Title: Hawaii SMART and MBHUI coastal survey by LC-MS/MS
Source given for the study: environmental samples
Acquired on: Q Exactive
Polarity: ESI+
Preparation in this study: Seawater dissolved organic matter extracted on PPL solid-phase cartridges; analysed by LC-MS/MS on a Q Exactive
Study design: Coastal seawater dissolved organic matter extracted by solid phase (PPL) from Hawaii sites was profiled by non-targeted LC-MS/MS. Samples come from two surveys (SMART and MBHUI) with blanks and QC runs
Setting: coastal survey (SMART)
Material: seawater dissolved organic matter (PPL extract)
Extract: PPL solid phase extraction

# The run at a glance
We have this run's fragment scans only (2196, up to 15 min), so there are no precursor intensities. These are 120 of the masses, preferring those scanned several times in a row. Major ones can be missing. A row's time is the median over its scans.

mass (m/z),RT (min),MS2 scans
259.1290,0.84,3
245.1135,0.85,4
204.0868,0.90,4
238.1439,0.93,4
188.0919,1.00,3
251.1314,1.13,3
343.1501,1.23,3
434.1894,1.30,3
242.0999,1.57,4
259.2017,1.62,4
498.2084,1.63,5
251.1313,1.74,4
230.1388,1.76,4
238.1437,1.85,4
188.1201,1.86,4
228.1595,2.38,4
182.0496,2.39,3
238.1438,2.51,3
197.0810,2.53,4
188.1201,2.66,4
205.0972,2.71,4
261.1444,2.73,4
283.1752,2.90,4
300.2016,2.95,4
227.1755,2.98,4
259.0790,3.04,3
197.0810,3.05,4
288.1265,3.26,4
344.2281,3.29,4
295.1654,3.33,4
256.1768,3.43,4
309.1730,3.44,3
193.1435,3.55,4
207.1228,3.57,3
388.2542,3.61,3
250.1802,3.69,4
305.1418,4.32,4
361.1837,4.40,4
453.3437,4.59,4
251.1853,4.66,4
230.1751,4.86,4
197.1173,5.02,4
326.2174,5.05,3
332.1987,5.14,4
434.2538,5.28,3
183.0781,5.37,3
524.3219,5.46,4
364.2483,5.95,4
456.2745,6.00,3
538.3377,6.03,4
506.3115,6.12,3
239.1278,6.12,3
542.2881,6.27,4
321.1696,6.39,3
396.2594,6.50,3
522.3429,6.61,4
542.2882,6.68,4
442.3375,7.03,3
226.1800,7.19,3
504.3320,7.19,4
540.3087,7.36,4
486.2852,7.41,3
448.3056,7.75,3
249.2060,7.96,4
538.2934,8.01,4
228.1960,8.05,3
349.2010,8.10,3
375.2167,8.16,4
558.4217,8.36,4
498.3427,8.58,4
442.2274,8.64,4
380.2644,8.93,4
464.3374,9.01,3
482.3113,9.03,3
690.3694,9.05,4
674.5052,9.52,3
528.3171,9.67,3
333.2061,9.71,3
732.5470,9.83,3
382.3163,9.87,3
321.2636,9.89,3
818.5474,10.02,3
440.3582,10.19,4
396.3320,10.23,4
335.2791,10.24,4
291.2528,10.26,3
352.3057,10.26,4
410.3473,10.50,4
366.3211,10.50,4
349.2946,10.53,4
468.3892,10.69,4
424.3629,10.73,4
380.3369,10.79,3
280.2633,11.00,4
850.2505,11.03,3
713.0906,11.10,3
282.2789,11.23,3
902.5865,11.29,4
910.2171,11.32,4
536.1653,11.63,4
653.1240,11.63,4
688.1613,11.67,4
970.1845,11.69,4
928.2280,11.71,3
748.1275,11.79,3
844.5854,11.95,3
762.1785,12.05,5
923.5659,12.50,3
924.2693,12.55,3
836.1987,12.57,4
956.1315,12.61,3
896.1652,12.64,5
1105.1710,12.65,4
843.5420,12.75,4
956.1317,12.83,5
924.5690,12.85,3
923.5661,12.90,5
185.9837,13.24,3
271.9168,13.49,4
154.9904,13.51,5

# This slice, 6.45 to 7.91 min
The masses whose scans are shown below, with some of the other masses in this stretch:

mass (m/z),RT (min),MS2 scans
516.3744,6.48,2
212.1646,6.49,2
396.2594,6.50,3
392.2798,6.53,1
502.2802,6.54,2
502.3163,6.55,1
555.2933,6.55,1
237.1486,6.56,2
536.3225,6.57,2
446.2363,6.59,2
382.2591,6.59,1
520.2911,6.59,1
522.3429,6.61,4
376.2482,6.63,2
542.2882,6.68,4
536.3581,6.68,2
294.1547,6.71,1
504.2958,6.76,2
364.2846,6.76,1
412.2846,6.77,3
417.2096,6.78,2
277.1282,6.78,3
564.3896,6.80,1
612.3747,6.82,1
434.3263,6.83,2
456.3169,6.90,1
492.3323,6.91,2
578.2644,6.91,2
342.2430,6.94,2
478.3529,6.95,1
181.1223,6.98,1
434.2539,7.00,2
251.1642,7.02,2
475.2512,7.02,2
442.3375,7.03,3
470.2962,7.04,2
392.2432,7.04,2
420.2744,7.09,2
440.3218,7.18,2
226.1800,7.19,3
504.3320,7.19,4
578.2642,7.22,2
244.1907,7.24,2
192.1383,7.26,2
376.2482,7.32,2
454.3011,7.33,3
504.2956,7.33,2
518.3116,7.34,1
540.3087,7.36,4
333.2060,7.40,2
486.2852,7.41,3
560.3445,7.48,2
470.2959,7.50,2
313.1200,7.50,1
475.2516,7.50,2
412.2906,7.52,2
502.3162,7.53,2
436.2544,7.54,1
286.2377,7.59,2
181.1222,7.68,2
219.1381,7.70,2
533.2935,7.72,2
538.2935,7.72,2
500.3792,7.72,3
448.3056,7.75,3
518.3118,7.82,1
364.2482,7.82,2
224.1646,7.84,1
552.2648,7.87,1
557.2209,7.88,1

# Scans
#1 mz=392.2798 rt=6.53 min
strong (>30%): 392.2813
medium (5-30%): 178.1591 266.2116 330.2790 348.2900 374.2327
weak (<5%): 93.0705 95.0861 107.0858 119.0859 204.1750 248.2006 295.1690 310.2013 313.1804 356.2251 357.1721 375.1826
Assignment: The ion is C23H38NO4+.
Peaks: 392.2813 precursor | 348.2900 C22H38NO2+ loss of CO2 | 330.2790 C22H36NO+ loss of CH2O3 | 310.2013 C17H28NO4+ loss of C6H10 | 266.2116 C16H28NO2+ | 248.2006 C16H26NO+ | 204.1750 C14H22N+ | 178.1591 C12H20N+ | 119.0859 C9H11+ | 107.0858 C8H11+ | 95.0861 C7H11+ | 93.0705 C7H9+

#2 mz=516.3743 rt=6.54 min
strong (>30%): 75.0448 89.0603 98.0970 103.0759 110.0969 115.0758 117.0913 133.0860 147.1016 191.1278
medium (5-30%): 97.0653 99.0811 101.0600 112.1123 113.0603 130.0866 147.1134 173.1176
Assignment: The ion is C24H54NO10+.
Peaks: 191.1278 C9H19O4+ | 173.1176 C9H17O3+ | 147.1016 C7H15O3+ | 133.0860 C6H13O3+ | 117.0913 C6H13O2+ | 115.0758 C6H11O2+ | 113.0603 C6H9O2+ | 103.0759 C5H11O2+ | 101.0600 C5H9O2+ | 99.0811 C6H11O+ | 97.0653 C6H9O+ | 89.0603 C4H9O2+ | 75.0448 C3H7O2+

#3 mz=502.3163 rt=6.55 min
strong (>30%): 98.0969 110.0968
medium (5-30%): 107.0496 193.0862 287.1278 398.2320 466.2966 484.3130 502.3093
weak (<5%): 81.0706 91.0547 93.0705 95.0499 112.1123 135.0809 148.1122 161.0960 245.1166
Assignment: The ion is C29H44NO6+.
Peaks: 466.2966 C29H40NO4+ loss of 2 H2O | 398.2320 C24H32NO4+ | 287.1278 C17H19O4+ | 193.0862 C11H13O3+ | 110.0968 C7H12N+ | 107.0496 C7H7O+ | 98.0969 C6H12N+ | 93.0705 C7H9+

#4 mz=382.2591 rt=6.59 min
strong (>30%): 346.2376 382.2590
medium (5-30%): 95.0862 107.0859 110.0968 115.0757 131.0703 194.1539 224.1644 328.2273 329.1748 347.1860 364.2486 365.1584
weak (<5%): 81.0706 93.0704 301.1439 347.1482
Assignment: Ion formula probably C21H36NO5+.
Peaks: 382.2590 precursor | 364.2486 C21H34NO4+ loss of H2O | 346.2376 C21H32NO3+ loss of 2 H2O | 328.2273 C21H30NO2+ loss of 3 H2O | 224.1644 C13H22NO2+ | 194.1539 C12H20NO+ | 131.0703 C6H11O3+ | 115.0757 C6H11O2+ | 110.0968 C7H12N+ | 107.0859 C8H11+ | 95.0862 C7H11+ | 93.0704 C7H9+ | 81.0706 C6H9+

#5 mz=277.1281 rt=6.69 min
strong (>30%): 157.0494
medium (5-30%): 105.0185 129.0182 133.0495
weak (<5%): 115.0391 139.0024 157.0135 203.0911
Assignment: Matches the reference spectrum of Triethyl citrate. Formula C12H20O7, ion [M+H]+, structure CCOC(=O)CC(O)(CC(=O)OCC)C(=O)OCC. (Organic acids and derivatives > Carboxylic acids and derivatives).
Peaks: 203.0911 C9H15O5+ loss of C3H6O2 | 157.0494 C7H9O4+ | 133.0495 C5H9O4+ | 129.0182 C5H5O4+ | 115.0391 C5H7O3+ | 105.0185 C3H5O4+

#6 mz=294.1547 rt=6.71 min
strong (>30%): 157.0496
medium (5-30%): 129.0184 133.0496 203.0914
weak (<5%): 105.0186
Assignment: Elutes with scan 5, and the two masses fit one molecule, C12H20O7, as [M+H]+ there and [M+NH4]+ here. Putatively Triethyl citrate (C12H20O7, [M+NH4]+): CCOC(=O)CC(O)(CC(=O)OCC)C(=O)OCC. Compound class: Carboxylic acids and derivatives.
Peaks: 203.0914 C9H15O5+ loss of C3H9NO2 | 157.0496 C7H9O4+ | 133.0496 C5H9O4+ | 129.0184 C5H5O4+ | 105.0186 C3H5O4+

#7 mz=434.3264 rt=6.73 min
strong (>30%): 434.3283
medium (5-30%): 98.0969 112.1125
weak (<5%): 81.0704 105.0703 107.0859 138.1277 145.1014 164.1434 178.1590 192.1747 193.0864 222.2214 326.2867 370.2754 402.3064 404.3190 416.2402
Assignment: The ion is C26H44NO4+.
Peaks: 434.3283 precursor | 370.2754 C24H36NO2+ | 222.2214 C15H28N+ | 193.0864 C11H13O3+ | 192.1747 C13H22N+ | 178.1590 C12H20N+ | 164.1434 C11H18N+ | 145.1014 C11H13+ | 138.1277 C9H16N+ | 112.1125 C7H14N+ | 107.0859 C8H11+ | 105.0703 C8H9+ | 98.0969 C6H12N+ | 81.0704 C6H9+

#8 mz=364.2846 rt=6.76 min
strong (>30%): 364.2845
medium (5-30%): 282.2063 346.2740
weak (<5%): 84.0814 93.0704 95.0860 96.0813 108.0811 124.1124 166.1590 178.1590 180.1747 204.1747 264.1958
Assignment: The ion is C22H38NO3+.
Peaks: 364.2845 precursor | 346.2740 C22H36NO2+ loss of H2O | 282.2063 C16H28NO3+ loss of C6H10 | 264.1958 C16H26NO2+ | 204.1747 C14H22N+ | 180.1747 C12H22N+ | 178.1590 C12H20N+ | 166.1590 C11H20N+ | 124.1124 C8H14N+ | 108.0811 C7H10N+ | 96.0813 C6H10N+ | 95.0860 C7H11+ | 93.0704 C7H9+ | 84.0814 C5H10N+

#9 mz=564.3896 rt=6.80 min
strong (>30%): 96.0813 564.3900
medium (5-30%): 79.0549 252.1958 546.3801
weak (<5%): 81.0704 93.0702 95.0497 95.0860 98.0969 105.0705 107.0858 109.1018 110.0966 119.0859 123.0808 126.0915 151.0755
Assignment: The ion is C32H54NO7+.
Peaks: 564.3900 precursor | 546.3801 C32H52NO6+ loss of H2O | 252.1958 C15H26NO2+ | 151.0755 C9H11O2+ | 123.0808 C8H11O+ | 119.0859 C9H11+ | 110.0966 C7H12N+ | 107.0858 C8H11+ | 98.0969 C6H12N+ | 96.0813 C6H10N+ | 95.0860 C7H11+ | 81.0704 C6H9+ | 79.0549 C6H7+

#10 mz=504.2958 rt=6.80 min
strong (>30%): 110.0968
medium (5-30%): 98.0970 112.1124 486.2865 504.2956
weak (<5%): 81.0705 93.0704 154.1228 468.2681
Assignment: Precursor ion composition C28H42NO7+; no structure assigned.
Peaks: 504.2956 precursor | 486.2865 C28H40NO6+ loss of H2O | 112.1124 C7H14N+ | 110.0968 C7H12N+ | 98.0970 C6H12N+

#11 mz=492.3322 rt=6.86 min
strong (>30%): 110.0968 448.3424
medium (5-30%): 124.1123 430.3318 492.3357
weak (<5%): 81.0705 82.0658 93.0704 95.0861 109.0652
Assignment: The ion is C28H46NO6+.
Peaks: 492.3357 precursor | 448.3424 C27H46NO4+ loss of CO2 | 430.3318 C27H44NO3+ loss of CH2O3 | 124.1123 C8H14N+ | 110.0968 C7H12N+ | 109.0652 C7H9O+ | 95.0861 C7H11+ | 93.0704 C7H9+

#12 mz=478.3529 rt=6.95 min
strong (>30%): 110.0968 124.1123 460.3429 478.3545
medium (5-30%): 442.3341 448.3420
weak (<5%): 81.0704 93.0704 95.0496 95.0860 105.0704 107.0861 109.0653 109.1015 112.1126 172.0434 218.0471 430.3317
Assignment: The ion is C28H48NO5+.
Peaks: 478.3545 precursor | 460.3429 C28H46NO4+ loss of H2O | 448.3420 C27H46NO4+ loss of CH2O | 442.3341 C28H44NO3+ loss of 2 H2O | 430.3317 C27H44NO3+ loss of CH4O2 | 124.1123 C8H14N+ | 112.1126 C7H14N+ | 110.0968 C7H12N+ | 109.1015 C8H13+ | 109.0653 C7H9O+ | 107.0861 C8H11+ | 105.0704 C8H9+ | 95.0860 C7H11+ | 95.0496 C6H7O+ | 93.0704 C7H9+ | 81.0704 C6H9+

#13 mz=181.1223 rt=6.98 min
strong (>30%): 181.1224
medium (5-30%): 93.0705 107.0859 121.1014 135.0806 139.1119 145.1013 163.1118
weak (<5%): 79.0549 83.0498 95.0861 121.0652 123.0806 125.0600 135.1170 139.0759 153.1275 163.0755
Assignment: The ion is C11H17O2+.
Peaks: 181.1224 precursor | 163.1118 C11H15O+ loss of H2O | 153.1275 C10H17O+ loss of CO | 145.1013 C11H13+ loss of 2 H2O | 139.1119 C9H15O+ loss of C2H2O | 139.0759 C8H11O2+ loss of C3H6 | 135.1170 C10H15+ loss of CH2O2 | 135.0806 C9H11O+ loss of C2H6O | 125.0600 C7H9O2+ loss of C4H8 | 123.0806 C8H11O+ loss of C3H6O | 121.1014 C9H13+ loss of C2H4O2 | 121.0652 C8H9O+ loss of C3H8O | 107.0859 C8H11+ loss of C3H6O2 | 95.0861 C7H11+ loss of C4H6O2 | 93.0705 C7H9+ loss of C4H8O2 | 83.0498 C5H7O+ loss of C6H10O | 79.0549 C6H7+

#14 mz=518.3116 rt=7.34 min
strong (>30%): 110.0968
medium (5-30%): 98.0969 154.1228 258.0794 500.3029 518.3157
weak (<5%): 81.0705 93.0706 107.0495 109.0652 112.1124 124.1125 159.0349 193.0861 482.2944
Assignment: Ion formula probably C29H44NO7+.
Peaks: 518.3157 precursor | 500.3029 C29H42NO6+ loss of H2O | 154.1228 C9H16NO+ | 110.0968 C7H12N+ | 98.0969 C6H12N+

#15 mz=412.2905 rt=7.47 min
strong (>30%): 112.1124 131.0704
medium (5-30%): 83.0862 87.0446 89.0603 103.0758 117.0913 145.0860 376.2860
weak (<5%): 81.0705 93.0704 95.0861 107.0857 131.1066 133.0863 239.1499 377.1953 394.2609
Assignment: Ion formula probably C19H42NO8+.
Peaks: 145.0860 C7H13O3+ | 133.0863 C6H13O3+ | 131.1066 C7H15O2+ | 131.0704 C6H11O3+ | 117.0913 C6H13O2+ | 103.0758 C5H11O2+ | 95.0861 C7H11+ | 89.0603 C4H9O2+ | 87.0446 C4H7O2+ | 83.0862 C6H11+

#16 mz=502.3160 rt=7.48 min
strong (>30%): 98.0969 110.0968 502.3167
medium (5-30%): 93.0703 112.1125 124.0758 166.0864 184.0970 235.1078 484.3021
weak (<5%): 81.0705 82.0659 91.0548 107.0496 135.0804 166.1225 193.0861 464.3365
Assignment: Ion formula probably C29H44NO6+. Another ion of the same compound would help confirm this.
Peaks: 502.3167 precursor | 184.0970 C9H14NO3+ | 166.1225 C10H16NO+ | 166.0864 C9H12NO2+ | 135.0804 C9H11O+ | 124.0758 C7H10NO+ | 112.1125 C7H14N+ | 110.0968 C7H12N+ | 98.0969 C6H12N+ | 93.0703 C7H9+ | 81.0705 C6H9+

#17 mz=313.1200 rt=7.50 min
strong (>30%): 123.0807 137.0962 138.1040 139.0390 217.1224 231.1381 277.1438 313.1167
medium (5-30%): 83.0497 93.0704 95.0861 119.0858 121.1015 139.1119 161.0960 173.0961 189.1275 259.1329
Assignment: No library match. Candidate ion formulas, none certain: C16H22ClO4+ 0.17. Neutral losses: HCl to 277.1438. By mass alone: 161.0960 C11H13O+, 139.1119 C9H15O+, 139.0390 C7H7O3+, 137.0962 C9H13O+, 123.0807 C8H11O+, 121.1015 C9H13+, 119.0858 C9H11+, 95.0861 C7H11+, 93.0704 C7H9+, 83.0497 C5H7O+.

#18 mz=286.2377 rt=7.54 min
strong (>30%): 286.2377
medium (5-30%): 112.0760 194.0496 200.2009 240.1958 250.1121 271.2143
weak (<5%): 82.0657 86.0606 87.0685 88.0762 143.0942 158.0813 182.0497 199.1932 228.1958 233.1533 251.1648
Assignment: Ion formula probably C16H32NO3+. This scan alone may not settle the call.
Peaks: 286.2377 precursor | 240.1958 C14H26NO2+ loss of C2H6O | 228.1958 C13H26NO2+ loss of C3H6O | 200.2009 C12H26NO+ loss of C4H6O2 | 158.0813 C7H12NO3+ | 112.0760 C6H10NO+ | 88.0762 C4H10NO+ | 86.0606 C4H8NO+ | 82.0657 C5H8N+

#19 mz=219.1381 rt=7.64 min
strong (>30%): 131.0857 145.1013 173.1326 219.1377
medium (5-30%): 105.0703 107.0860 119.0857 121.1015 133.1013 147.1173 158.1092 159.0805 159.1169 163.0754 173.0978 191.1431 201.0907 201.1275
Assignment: The ion is C14H19O2+.
Peaks: 219.1377 precursor | 201.1275 C14H17O+ loss of H2O | 191.1431 C13H19O+ loss of CO | 173.1326 C13H17+ loss of CH2O2 | 163.0754 C10H11O2+ loss of C4H8 | 159.1169 C12H15+ loss of C2H4O2 | 159.0805 C11H11O+ loss of C3H8O | 147.1173 C11H15+ loss of C3H4O2 | 145.1013 C11H13+ loss of C3H6O2 | 133.1013 C10H13+ loss of C4H6O2 | 131.0857 C10H11+ loss of C4H8O2 | 121.1015 C9H13+ loss of C5H6O2 | 119.0857 C9H11+ | 107.0860 C8H11+ | 105.0703 C8H9+

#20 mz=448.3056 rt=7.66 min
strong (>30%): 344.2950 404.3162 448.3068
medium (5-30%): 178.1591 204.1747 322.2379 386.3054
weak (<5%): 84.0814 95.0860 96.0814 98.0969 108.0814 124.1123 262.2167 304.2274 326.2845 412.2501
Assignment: The ion is C26H42NO5+.
Peaks: 448.3068 precursor | 404.3162 C25H42NO3+ loss of CO2 | 386.3054 C25H40NO2+ loss of CH2O3 | 344.2950 C23H38NO+ | 322.2379 C19H32NO3+ | 262.2167 C17H28NO+ | 204.1747 C14H22N+ | 178.1591 C12H20N+ | 98.0969 C6H12N+

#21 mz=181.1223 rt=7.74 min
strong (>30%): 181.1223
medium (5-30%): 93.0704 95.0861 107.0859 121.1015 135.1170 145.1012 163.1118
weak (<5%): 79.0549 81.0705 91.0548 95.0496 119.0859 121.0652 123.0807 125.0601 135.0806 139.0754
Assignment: Neutral formula C11H16O2 ([M+H]+); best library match Dihydroactinidiolide, SMILES CC1(C)CCCC2(C)OC(=O)C=C12. Compound class: Benzofurans.
Peaks: 181.1223 precursor | 163.1118 C11H15O+ loss of H2O | 145.1012 C11H13+ loss of 2 H2O | 139.0754 C8H11O2+ loss of C3H6 | 135.1170 C10H15+ loss of CH2O2 | 125.0601 C7H9O2+ loss of C4H8 | 123.0807 C8H11O+ loss of C3H6O | 121.1015 C9H13+ loss of C2H4O2 | 121.0652 C8H9O+ loss of C3H8O | 119.0859 C9H11+ loss of C2H6O2 | 107.0859 C8H11+ loss of C3H6O2 | 95.0861 C7H11+ loss of C4H6O2 | 93.0704 C7H9+ loss of C4H8O2 | 91.0548 C7H7+ loss of C4H10O2 | 81.0705 C6H9+ | 79.0549 C6H7+

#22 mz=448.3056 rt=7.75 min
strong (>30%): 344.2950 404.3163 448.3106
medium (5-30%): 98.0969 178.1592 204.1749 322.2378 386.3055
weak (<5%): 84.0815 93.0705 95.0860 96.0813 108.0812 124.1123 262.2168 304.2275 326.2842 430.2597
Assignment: The ion is C26H42NO5+.
Peaks: 448.3106 precursor | 404.3163 C25H42NO3+ loss of CO2 | 386.3055 C25H40NO2+ loss of CH2O3 | 344.2950 C23H38NO+ | 322.2378 C19H32NO3+ | 204.1749 C14H22N+ | 178.1592 C12H20N+ | 98.0969 C6H12N+

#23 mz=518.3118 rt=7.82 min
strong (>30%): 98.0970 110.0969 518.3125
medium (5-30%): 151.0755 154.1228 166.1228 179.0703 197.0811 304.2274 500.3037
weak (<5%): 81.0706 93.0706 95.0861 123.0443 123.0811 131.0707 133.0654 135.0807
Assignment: Ion formula probably C29H44NO7+.
Peaks: 518.3125 precursor | 304.2274 C19H30NO2+ | 197.0811 C10H13O4+ | 179.0703 C10H11O3+ | 166.1228 C10H16NO+ | 154.1228 C9H16NO+ | 151.0755 C9H11O2+ | 135.0807 C9H11O+ | 110.0969 C7H12N+ | 98.0970 C6H12N+ | 93.0706 C7H9+ | 81.0706 C6H9+

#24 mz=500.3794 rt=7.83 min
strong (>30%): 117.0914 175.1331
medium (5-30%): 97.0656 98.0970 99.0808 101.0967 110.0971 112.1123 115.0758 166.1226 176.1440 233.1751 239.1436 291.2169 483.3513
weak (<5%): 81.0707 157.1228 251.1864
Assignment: The ion is C24H54NO9+. Likely class: Organooxygen compounds.
Peaks: 239.1436 C17H19O+ | 233.1751 C12H25O4+ | 176.1440 C12H18N+ | 175.1331 C9H19O3+ | 166.1226 C10H16NO+ | 117.0914 C6H13O2+ | 115.0758 C6H11O2+ | 101.0967 C6H13O+ | 99.0808 C6H11O+ | 97.0656 C6H9O+

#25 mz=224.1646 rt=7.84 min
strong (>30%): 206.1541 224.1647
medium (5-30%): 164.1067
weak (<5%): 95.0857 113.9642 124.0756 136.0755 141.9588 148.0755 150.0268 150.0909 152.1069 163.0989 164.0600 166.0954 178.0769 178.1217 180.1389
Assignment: The ion is C13H22NO2+.
Peaks: 224.1647 precursor | 206.1541 C13H20NO+ loss of H2O | 164.1067 C10H14NO+ loss of C3H8O | 152.1069 C9H14NO+ loss of C4H8O | 150.0909 C9H12NO+ loss of C4H10O

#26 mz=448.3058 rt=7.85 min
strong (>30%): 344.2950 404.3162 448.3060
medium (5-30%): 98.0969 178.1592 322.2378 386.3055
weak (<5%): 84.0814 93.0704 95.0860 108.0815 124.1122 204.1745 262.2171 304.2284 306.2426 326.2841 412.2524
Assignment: The ion is C26H42NO5+.
Peaks: 448.3060 precursor | 404.3162 C25H42NO3+ loss of CO2 | 386.3055 C25H40NO2+ loss of CH2O3 | 344.2950 C23H38NO+ | 322.2378 C19H32NO3+ | 262.2171 C17H28NO+ | 204.1745 C14H22N+ | 178.1592 C12H20N+ | 98.0969 C6H12N+

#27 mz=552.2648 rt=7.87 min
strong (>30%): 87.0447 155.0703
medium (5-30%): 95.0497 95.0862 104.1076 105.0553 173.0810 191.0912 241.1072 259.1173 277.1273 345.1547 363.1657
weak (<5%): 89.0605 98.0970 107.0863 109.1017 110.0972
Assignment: The ion is C24H42NO13+. Likely class: Carboxylic acids and derivatives.
Peaks: 363.1657 C16H27O9+ | 345.1547 C16H25O8+ | 259.1173 C12H19O6+ | 241.1072 C12H17O5+ | 191.0912 C8H15O5+ | 173.0810 C8H13O4+ | 155.0703 C8H11O3+ | 109.1017 C8H13+ | 107.0863 C8H11+ | 105.0553 C4H9O3+ | 95.0862 C7H11+ | 95.0497 C6H7O+ | 89.0605 C4H9O2+ | 87.0447 C4H7O2+

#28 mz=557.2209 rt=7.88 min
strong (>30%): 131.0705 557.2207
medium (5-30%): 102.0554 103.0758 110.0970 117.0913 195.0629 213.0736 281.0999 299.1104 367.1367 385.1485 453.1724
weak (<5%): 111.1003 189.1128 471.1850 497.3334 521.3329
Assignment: [M+Na]+ of C24H38O13, probably CC(O)CC(=O)OC(C)CC(=O)OC(C)CC(=O)OC(C)CC(=O)OC(C)CC(=O)OC(C)CC(=O)O. Likely class: Carboxylic acids and derivatives.
Peaks: 557.2207 precursor | 471.1850 C20H32NaO11+ loss of C4H6O2 | 385.1485 C16H26NaO9+ | 367.1367 C16H24NaO8+ | 299.1104 C12H20NaO7+ | 281.0999 C12H18NaO6+ | 213.0736 C8H14NaO5+ | 195.0629 C8H12NaO4+ | 131.0705 C6H11O3+ | 117.0913 C6H13O2+ | 103.0758 C5H11O2+
Possible structures for C24H38O13 [M+Na]+ (probability): CC(O)CC(=O)OC(C)CC(=O)OC(C)CC(=O)OC(C)CC(=O)OC(C)CC(=O)OC(C)CC(=O)O, p=71% | other, p=29%

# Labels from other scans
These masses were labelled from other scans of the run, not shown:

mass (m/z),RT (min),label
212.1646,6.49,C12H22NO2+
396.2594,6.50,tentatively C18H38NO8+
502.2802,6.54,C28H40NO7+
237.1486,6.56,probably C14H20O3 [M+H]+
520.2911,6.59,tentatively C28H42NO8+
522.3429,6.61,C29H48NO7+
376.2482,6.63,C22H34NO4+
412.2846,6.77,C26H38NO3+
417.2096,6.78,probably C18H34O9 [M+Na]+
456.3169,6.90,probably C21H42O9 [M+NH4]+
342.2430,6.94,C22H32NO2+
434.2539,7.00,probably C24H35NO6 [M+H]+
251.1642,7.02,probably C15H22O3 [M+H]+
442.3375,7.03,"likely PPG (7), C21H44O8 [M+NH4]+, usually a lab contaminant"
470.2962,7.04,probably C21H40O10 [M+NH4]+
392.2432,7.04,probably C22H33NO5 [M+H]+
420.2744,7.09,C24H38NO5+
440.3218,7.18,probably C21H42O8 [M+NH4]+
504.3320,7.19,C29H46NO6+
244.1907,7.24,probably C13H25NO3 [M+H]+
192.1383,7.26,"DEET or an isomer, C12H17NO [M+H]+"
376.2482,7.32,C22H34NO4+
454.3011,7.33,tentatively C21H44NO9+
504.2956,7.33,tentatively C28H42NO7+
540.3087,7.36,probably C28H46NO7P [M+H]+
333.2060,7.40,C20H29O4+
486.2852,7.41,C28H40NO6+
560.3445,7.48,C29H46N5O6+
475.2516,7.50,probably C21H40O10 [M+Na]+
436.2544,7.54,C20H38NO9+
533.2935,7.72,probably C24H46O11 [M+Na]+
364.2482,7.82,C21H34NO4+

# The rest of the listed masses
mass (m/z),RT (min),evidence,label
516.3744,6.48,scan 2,C24H54NO10+
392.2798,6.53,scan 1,C23H38NO4+
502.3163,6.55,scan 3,C29H44NO6+
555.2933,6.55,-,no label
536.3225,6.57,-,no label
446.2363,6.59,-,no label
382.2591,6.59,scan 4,tentatively C21H36NO5+
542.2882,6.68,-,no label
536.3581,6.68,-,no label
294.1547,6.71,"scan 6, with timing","probably [M+NH4]+ of the molecule that gives 277.1282 (putatively Triethyl citrate), usually a lab contaminant"
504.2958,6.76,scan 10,C28H42NO7+
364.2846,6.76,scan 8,C22H38NO3+
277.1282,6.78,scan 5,"putatively Triethyl citrate, C12H20O7 [M+H]+, usually a lab contaminant"
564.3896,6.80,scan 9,C32H54NO7+
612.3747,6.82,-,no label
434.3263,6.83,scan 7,C26H44NO4+
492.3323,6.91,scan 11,C28H46NO6+
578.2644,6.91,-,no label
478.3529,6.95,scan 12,C28H48NO5+
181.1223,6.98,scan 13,C11H17O2+
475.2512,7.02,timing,probably [M+Na]+ of the molecule that gives 470.2962 (C21H40O10)
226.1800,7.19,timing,probably [M+H-H2O]+ of the molecule that gives 244.1907 (C13H25NO3)
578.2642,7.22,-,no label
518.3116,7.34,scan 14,tentatively C29H44NO7+
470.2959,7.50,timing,probably [M+NH4]+ of the molecule that gives 475.2516 (C21H40O10)
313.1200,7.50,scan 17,no label
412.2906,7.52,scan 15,tentatively C19H42NO8+
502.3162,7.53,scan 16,tentatively C29H44NO6+
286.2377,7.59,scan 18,tentatively C16H32NO3+
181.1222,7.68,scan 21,"putatively Dihydroactinidiolide, C11H16O2 [M+H]+"
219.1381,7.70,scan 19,C14H19O2+
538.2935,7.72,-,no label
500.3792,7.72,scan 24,C24H54NO9+
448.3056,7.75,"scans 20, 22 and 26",C26H42NO5+
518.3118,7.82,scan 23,tentatively C29H44NO7+
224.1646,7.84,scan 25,C13H22NO2+
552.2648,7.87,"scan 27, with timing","probably [M+NH4]+ of the molecule that gives 557.2209 (C24H38O13), usually a lab contaminant"
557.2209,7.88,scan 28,"likely CC(O)CC(=O)OC(C)CC(=O)OC(C)CC(=O)OC(C)CC(=O)OC(C)CC(=O)OC(C)CC(=O)O, C24H38O13 [M+Na]+, usually a lab contaminant"

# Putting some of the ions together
- At 6.78 min, 2 masses probably come from one molecule, putatively Triethyl citrate (C12H20O7), usually a lab contaminant: 277.1282 [M+H]+ and 294.1547 [M+NH4]+.
- At 7.04 min, 2 masses probably come from one molecule, C21H40O10: 470.2962 [M+NH4]+ and 475.2512 [M+Na]+.
- At 7.24 min, 2 masses probably come from one molecule, C13H25NO3: 244.1907 [M+H]+ and 226.1800 [M+H-H2O]+.
- At 7.50 min, 2 masses probably come from one molecule, C21H40O10: 475.2516 [M+Na]+ and 470.2959 [M+NH4]+.
- At 7.88 min, 2 masses probably come from one molecule, likely CC(O)CC(=O)OC(C)CC(=O)OC(C)CC(=O)OC(C)CC(=O)OC(C)CC(=O)OC(C)CC(=O)O (C24H38O13), usually a lab contaminant: 557.2209 [M+Na]+ and 552.2648 [M+NH4]+.